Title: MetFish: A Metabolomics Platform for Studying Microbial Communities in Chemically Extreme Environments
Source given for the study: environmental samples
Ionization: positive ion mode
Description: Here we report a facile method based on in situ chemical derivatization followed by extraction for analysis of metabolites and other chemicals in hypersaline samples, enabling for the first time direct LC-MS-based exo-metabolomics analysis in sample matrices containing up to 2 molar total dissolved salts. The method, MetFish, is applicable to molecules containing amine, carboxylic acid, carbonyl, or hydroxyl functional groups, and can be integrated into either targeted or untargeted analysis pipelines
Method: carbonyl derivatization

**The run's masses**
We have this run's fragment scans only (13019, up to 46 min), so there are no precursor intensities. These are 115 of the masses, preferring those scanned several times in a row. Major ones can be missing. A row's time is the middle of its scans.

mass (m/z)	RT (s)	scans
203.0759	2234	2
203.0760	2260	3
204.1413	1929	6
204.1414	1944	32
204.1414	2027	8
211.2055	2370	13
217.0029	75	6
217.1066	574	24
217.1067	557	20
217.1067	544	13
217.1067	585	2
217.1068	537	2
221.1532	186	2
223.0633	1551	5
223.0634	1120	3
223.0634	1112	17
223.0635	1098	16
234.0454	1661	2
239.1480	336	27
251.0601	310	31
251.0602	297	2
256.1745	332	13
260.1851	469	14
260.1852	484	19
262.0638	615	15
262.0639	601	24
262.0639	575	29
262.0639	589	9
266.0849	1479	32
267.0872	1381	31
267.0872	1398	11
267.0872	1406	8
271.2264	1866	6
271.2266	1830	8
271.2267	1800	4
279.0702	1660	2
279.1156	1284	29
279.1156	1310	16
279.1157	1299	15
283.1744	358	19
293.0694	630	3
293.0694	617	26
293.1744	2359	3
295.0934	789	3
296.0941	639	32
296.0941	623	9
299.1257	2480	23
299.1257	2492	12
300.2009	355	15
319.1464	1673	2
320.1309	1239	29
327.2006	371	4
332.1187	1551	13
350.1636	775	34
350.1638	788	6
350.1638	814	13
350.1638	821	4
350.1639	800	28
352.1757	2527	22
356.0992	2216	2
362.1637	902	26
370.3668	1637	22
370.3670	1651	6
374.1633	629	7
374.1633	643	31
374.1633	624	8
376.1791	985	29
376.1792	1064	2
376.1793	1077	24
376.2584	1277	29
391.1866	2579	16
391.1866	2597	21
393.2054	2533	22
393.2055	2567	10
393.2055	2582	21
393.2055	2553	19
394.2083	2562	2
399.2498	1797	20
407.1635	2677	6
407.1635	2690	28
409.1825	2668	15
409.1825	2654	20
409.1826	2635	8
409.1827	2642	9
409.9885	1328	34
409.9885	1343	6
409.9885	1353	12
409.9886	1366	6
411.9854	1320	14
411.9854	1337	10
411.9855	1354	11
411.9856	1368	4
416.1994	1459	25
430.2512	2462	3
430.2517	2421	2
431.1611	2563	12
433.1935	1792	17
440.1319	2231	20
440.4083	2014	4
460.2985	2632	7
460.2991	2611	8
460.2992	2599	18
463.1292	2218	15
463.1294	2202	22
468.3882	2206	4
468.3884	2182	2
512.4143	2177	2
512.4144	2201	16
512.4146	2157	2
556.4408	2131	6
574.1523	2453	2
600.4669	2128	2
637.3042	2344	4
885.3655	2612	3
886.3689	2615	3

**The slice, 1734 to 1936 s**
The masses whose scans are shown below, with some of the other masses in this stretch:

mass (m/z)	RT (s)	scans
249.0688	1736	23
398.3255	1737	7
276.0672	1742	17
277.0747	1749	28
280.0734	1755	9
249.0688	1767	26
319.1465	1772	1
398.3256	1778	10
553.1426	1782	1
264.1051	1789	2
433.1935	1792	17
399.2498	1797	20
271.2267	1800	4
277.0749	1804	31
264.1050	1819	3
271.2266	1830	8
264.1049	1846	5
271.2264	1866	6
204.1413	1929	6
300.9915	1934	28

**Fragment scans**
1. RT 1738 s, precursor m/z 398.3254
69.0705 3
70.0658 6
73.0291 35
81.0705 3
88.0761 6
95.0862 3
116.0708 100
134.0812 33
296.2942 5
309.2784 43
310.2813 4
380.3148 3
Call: Composition C23H44NO4+; not identified further. Likely class: Fatty Acyls.
Peak assignments:
  m/z 70.0658 C4H8N+
  m/z 73.0291 C3H5O2+
  m/z 88.0761 C4H10NO+
  m/z 116.0708 C5H10NO2+
  m/z 134.0812 C5H12NO3+

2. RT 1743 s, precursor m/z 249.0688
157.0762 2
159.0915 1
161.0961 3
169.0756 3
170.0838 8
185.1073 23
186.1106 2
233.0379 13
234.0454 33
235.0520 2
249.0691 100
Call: Ion C12H13N2O2S+, likely [M+H]+ of C12H12N2O2S; structure open.
Peak assignments:
  m/z 157.0762 C10H9N2+ (loss of C2H4O2S)
  m/z 161.0961 C11H13O+ (loss of CN2OS)
  m/z 170.0838 C11H10N2+•
  m/z 185.1073 C12H13N2+ (loss of O2S)
  m/z 233.0379 C11H9N2O2S+ (loss of CH4)
  m/z 249.0691 C12H13N2O2S+ precursor

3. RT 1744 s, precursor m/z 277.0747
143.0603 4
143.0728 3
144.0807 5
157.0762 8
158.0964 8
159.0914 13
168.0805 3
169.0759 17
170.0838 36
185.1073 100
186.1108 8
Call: Reads as calcium adduct ion (CaC14H13N4+).

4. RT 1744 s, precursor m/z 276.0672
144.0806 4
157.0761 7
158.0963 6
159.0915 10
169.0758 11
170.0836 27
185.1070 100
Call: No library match. Formula: undetermined. Fragments with one fitting formula: 158.0963 C11H12N+.

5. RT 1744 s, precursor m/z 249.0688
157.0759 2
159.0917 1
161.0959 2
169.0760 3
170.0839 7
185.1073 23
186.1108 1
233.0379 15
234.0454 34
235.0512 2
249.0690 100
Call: Ion C12H13N2O2S+, likely [M+H]+ of C12H12N2O2S; structure open.
Peak assignments:
  m/z 157.0759 C10H9N2+ (loss of C2H4O2S)
  m/z 161.0959 C11H13O+ (loss of CN2OS)
  m/z 169.0760 C11H9N2+ (loss of CH4O2S)
  m/z 170.0839 C11H10N2+•
  m/z 185.1073 C12H13N2+ (loss of O2S)
  m/z 233.0379 C11H9N2O2S+ (loss of CH4)
  m/z 249.0690 C12H13N2O2S+ precursor

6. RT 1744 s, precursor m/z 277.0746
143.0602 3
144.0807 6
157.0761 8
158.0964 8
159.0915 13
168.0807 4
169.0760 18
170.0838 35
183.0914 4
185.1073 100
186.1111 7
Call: Reads as calcium adduct ion (CaC14H13N4+).

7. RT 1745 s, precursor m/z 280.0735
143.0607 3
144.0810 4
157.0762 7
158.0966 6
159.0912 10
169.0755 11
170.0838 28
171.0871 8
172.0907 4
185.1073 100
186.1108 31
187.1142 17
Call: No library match. Formula: undetermined. Fragments with one fitting formula: 158.0966 C11H12N+, 157.0762 C10H9N2+.

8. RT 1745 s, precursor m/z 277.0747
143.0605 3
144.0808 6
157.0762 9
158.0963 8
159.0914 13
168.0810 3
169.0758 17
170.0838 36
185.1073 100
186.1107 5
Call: Reads as calcium adduct ion (CaC14H13N4+).

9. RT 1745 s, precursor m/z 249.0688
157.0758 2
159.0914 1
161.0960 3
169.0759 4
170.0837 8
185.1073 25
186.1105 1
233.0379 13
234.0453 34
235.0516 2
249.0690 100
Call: Ion C12H13N2O2S+, likely [M+H]+ of C12H12N2O2S; structure open.
Peak assignments:
  m/z 157.0758 C10H9N2+ (loss of C2H4O2S)
  m/z 159.0914 C10H11N2+ (loss of C2H2O2S)
  m/z 161.0960 C11H13O+ (loss of CN2OS)
  m/z 169.0759 C11H9N2+ (loss of CH4O2S)
  m/z 170.0837 C11H10N2+•
  m/z 185.1073 C12H13N2+ (loss of O2S)
  m/z 233.0379 C11H9N2O2S+ (loss of CH4)
  m/z 249.0690 C12H13N2O2S+ precursor

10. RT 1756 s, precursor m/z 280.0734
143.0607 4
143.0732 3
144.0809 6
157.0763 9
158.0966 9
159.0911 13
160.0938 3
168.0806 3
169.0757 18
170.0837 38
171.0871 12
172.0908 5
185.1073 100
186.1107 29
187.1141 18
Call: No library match. Formula: undetermined. Fragments with one fitting formula: 158.0966 C11H12N+, 157.0763 C10H9N2+, 144.0809 C10H10N+.

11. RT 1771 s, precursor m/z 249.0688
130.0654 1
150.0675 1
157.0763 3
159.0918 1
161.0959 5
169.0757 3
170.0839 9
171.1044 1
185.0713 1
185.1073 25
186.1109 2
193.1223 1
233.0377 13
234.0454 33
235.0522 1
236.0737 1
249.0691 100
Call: Ion C12H13N2O2S+, likely [M+H]+ of C12H12N2O2S; structure open.
Peak assignments:
  m/z 130.0654 C9H8N+
  m/z 157.0763 C10H9N2+ (loss of C2H4O2S)
  m/z 161.0959 C11H13O+ (loss of CN2OS)
  m/z 169.0757 C11H9N2+ (loss of CH4O2S)
  m/z 170.0839 C11H10N2+•
  m/z 185.1073 C12H13N2+ (loss of O2S)
  m/z 233.0377 C11H9N2O2S+ (loss of CH4)
  m/z 249.0691 C12H13N2O2S+ precursor

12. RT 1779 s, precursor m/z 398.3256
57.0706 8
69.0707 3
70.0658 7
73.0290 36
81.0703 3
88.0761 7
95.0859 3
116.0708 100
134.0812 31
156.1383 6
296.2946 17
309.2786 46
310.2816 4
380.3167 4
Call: Composition C23H44NO4+; not identified further. Likely class: Fatty Acyls.
Peak assignments:
  m/z 57.0706 C4H9+
  m/z 70.0658 C4H8N+
  m/z 73.0290 C3H5O2+
  m/z 88.0761 C4H10NO+
  m/z 116.0708 C5H10NO2+
  m/z 134.0812 C5H12NO3+
  m/z 156.1383 C9H18NO+
  m/z 296.2946 C19H38NO+
  m/z 309.2786 C20H37O2+ (loss of C3H7NO2)
  m/z 380.3167 C23H42NO3+ (loss of H2O)

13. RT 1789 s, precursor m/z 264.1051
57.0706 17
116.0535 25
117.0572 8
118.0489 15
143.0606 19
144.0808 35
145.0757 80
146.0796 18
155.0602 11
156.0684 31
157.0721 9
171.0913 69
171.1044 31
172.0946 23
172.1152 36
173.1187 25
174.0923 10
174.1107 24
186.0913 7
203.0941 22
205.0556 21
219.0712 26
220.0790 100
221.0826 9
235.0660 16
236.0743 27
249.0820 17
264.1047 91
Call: Composition C14H18NO2S+; not identified further. A better scan would help confirm this.

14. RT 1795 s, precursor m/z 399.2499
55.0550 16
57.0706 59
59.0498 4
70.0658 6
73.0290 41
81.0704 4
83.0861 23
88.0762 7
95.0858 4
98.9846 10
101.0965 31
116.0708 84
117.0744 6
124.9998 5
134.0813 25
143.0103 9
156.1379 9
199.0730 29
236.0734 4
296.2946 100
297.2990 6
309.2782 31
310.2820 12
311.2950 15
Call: Composition C18H40O7P+; not identified further.

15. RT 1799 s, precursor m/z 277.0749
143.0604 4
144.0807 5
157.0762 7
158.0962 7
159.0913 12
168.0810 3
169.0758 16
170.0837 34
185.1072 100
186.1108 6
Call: Reads as calcium adduct ion (CaC14H13N4+).

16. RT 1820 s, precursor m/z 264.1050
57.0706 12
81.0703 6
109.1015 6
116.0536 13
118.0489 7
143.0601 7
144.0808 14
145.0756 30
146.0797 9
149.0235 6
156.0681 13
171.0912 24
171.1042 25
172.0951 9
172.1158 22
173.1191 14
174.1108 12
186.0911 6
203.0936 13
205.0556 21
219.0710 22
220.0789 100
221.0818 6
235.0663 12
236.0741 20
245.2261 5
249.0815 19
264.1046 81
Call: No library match. Formula: undetermined. Losses from the precursor: C2H4 to 236.0741. Fragments with one fitting formula: 144.0808 C10H10N+, 109.1015 C8H13+, 81.0703 C6H9+, 57.0706 C4H9+.

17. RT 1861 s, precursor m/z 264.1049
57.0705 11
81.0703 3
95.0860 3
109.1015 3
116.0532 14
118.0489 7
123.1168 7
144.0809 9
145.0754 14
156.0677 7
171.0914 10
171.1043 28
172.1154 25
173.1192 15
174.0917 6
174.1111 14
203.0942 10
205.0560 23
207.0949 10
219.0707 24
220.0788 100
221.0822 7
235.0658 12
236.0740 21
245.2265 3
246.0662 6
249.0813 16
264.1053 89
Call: Ion C14H18NO2S+, likely [M+H]+ of C14H17NO2S; structure open. A better scan would help confirm this.
Possible structures for C14H17NO2S [M+H]+ (probability):
  0.20 ethyl (R)-5-(dimethylamino)naphthalene-1-sulfinate, CCOS(=O)c1cccc2c(N(C)C)cccc12
  0.05 5-ethylsulfonyl-N,N-dimethylnaphthalen-1-amine, CCS(=O)(=O)c1cccc2c(N(C)C)cccc12
  0.75 none of these
Peak assignments:
  m/z 57.0705 C4H9+
  m/z 116.0532 C5H10NS+
  m/z 123.1168 C9H15+
  m/z 144.0809 C10H10N+
  m/z 174.0917 C11H12NO+ (loss of C3H6OS)
  m/z 203.0942 C12H13NO2+•
  m/z 205.0560 C11H11NOS+•
  m/z 220.0788 C12H14NOS+ (loss of C2H4O)
  m/z 236.0740 C12H14NO2S+ (loss of C2H4)
  m/z 264.1053 C14H18NO2S+ precursor

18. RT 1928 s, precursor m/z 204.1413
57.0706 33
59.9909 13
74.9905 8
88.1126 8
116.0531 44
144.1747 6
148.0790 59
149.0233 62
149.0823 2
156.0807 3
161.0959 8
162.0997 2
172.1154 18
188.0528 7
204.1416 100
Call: Ion C10H22NOS+, likely [M+H]+ of C10H21NOS; structure open.
Possible structures for C10H21NOS [M+H]+ (probability):
  0.52 O-methyl N,N-dibutylcarbamothioate, CCCCN(CCCC)C(=S)OC
  0.48 none of these
Peak assignments:
  m/z 57.0706 C4H9+
  m/z 59.9909 CH2NS+
  m/z 74.9905 C2H3OS+
  m/z 88.1126 C5H14N+
  m/z 116.0531 C5H10NS+ (loss of C5H12O)
  m/z 144.1747 C9H22N+ (loss of COS)
  m/z 148.0790 C6H14NOS+ (loss of C4H8)
  m/z 172.1154 C9H18NS+ (loss of CH4O)
  m/z 204.1416 C10H22NOS+ precursor

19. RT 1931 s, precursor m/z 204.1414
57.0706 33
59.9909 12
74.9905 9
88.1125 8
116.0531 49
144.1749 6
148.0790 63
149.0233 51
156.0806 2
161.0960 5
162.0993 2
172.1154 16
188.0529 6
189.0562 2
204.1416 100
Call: Ion C10H22NOS+, likely [M+H]+ of C10H21NOS; structure open.
Possible structures for C10H21NOS [M+H]+ (probability):
  0.52 O-methyl N,N-dibutylcarbamothioate, CCCCN(CCCC)C(=S)OC
  0.48 none of these
Peak assignments:
  m/z 57.0706 C4H9+
  m/z 59.9909 CH2NS+
  m/z 74.9905 C2H3OS+
  m/z 88.1125 C5H14N+
  m/z 116.0531 C5H10NS+ (loss of C5H12O)
  m/z 144.1749 C9H22N+ (loss of COS)
  m/z 148.0790 C6H14NOS+ (loss of C4H8)
  m/z 172.1154 C9H18NS+ (loss of CH4O)
  m/z 204.1416 C10H22NOS+ precursor

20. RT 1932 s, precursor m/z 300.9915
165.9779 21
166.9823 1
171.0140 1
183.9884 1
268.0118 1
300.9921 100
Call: Ion C14H9N2S3+, likely [M+H]+ of C14H8N2S3; structure open.
Possible structures for C14H8N2S3 [M+H]+ (probability):
  0.18 2-(1,3-benzothiazol-2-ylsulfanyl)-1,3-benzothiazole, c1ccc2sc(Sc3nc4ccccc4s3)nc2c1
  0.15 1-isothiocyanato-4-(4-isothiocyanatophenyl)sulfanylbenzene, S=C=Nc1ccc(Sc2ccc(N=C=S)cc2)cc1
  0.03 1-isothiocyanato-2-(2-isothiocyanatophenyl)sulfanylbenzene, S=C=Nc1ccccc1Sc1ccccc1N=C=S
  0.64 none of these
Peak assignments:
  m/z 165.9779 C7H4NS2+
  m/z 300.9921 C14H9N2S3+ precursor

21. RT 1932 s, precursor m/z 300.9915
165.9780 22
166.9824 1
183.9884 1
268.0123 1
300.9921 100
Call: Ion C14H9N2S3+, likely [M+H]+ of C14H8N2S3; structure open.
Possible structures for C14H8N2S3 [M+H]+ (probability):
  0.27 2-(1,3-benzothiazol-2-ylsulfanyl)-1,3-benzothiazole, c1ccc2sc(Sc3nc4ccccc4s3)nc2c1
  0.06 1-isothiocyanato-4-(4-isothiocyanatophenyl)sulfanylbenzene, S=C=Nc1ccc(Sc2ccc(N=C=S)cc2)cc1
  0.67 none of these
Peak assignments:
  m/z 165.9780 C7H4NS2+
  m/z 300.9921 C14H9N2S3+ precursor

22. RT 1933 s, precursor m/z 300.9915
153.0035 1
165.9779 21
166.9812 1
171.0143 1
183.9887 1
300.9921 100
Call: Ion C14H9N2S3+, likely [M+H]+ of C14H8N2S3; structure open.
Possible structures for C14H8N2S3 [M+H]+ (probability):
  0.05 2-(1,3-benzothiazol-2-ylsulfanyl)-1,3-benzothiazole, c1ccc2sc(Sc3nc4ccccc4s3)nc2c1
  0.05 1-isothiocyanato-4-(4-isothiocyanatophenyl)sulfanylbenzene, S=C=Nc1ccc(Sc2ccc(N=C=S)cc2)cc1
  0.03 1-isothiocyanato-3-(3-isothiocyanatophenyl)sulfanylbenzene, S=C=Nc1cccc(Sc2cccc(N=C=S)c2)c1
  0.87 none of these
Peak assignments:
  m/z 165.9779 C7H4NS2+
  m/z 300.9921 C14H9N2S3+ precursor

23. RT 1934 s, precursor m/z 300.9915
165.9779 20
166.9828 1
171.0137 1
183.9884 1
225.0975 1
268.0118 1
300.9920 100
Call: Ion C14H9N2S3+, likely [M+H]+ of C14H8N2S3; structure open.
Possible structures for C14H8N2S3 [M+H]+ (probability):
  0.27 2-(1,3-benzothiazol-2-ylsulfanyl)-1,3-benzothiazole, c1ccc2sc(Sc3nc4ccccc4s3)nc2c1
  0.06 1-isothiocyanato-4-(4-isothiocyanatophenyl)sulfanylbenzene, S=C=Nc1ccc(Sc2ccc(N=C=S)cc2)cc1
  0.67 none of these
Peak assignments:
  m/z 165.9779 C7H4NS2+
  m/z 300.9920 C14H9N2S3+ precursor

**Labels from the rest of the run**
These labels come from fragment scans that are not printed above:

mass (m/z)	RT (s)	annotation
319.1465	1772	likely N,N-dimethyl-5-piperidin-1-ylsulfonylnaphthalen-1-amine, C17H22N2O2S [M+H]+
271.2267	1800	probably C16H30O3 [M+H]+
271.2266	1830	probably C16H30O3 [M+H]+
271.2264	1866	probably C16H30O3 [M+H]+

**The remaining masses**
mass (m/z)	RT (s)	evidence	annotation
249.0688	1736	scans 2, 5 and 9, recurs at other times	probably C12H12N2O2S [M+H]+ (perhaps background, or a peak's tail)
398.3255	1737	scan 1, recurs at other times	C23H44NO4+ (perhaps background, or a peak's tail)
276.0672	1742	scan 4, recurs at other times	no label (perhaps background, or a peak's tail)
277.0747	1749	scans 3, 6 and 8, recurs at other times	probably a calcium adduct ion (perhaps background, or a peak's tail)
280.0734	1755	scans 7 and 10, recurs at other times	no label (perhaps background, or a peak's tail)
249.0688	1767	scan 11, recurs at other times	probably C12H12N2O2S [M+H]+ (perhaps background, or a peak's tail)
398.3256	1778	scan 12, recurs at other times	C23H44NO4+ (perhaps background, or a peak's tail)
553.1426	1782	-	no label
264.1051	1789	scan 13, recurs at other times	probably C14H18NO2S+ (perhaps background, or a peak's tail)
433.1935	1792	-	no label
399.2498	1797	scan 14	probably C18H40O7P+
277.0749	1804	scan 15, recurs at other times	probably a calcium adduct ion (perhaps background, or a peak's tail)
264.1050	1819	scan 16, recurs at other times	no label (perhaps background, or a peak's tail)
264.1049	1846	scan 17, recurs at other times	probably C14H17NO2S [M+H]+ (perhaps background, or a peak's tail)
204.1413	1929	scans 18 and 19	probably C10H21NOS [M+H]+
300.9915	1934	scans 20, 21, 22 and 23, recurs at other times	probably C14H8N2S3 [M+H]+ (perhaps background, or a peak's tail)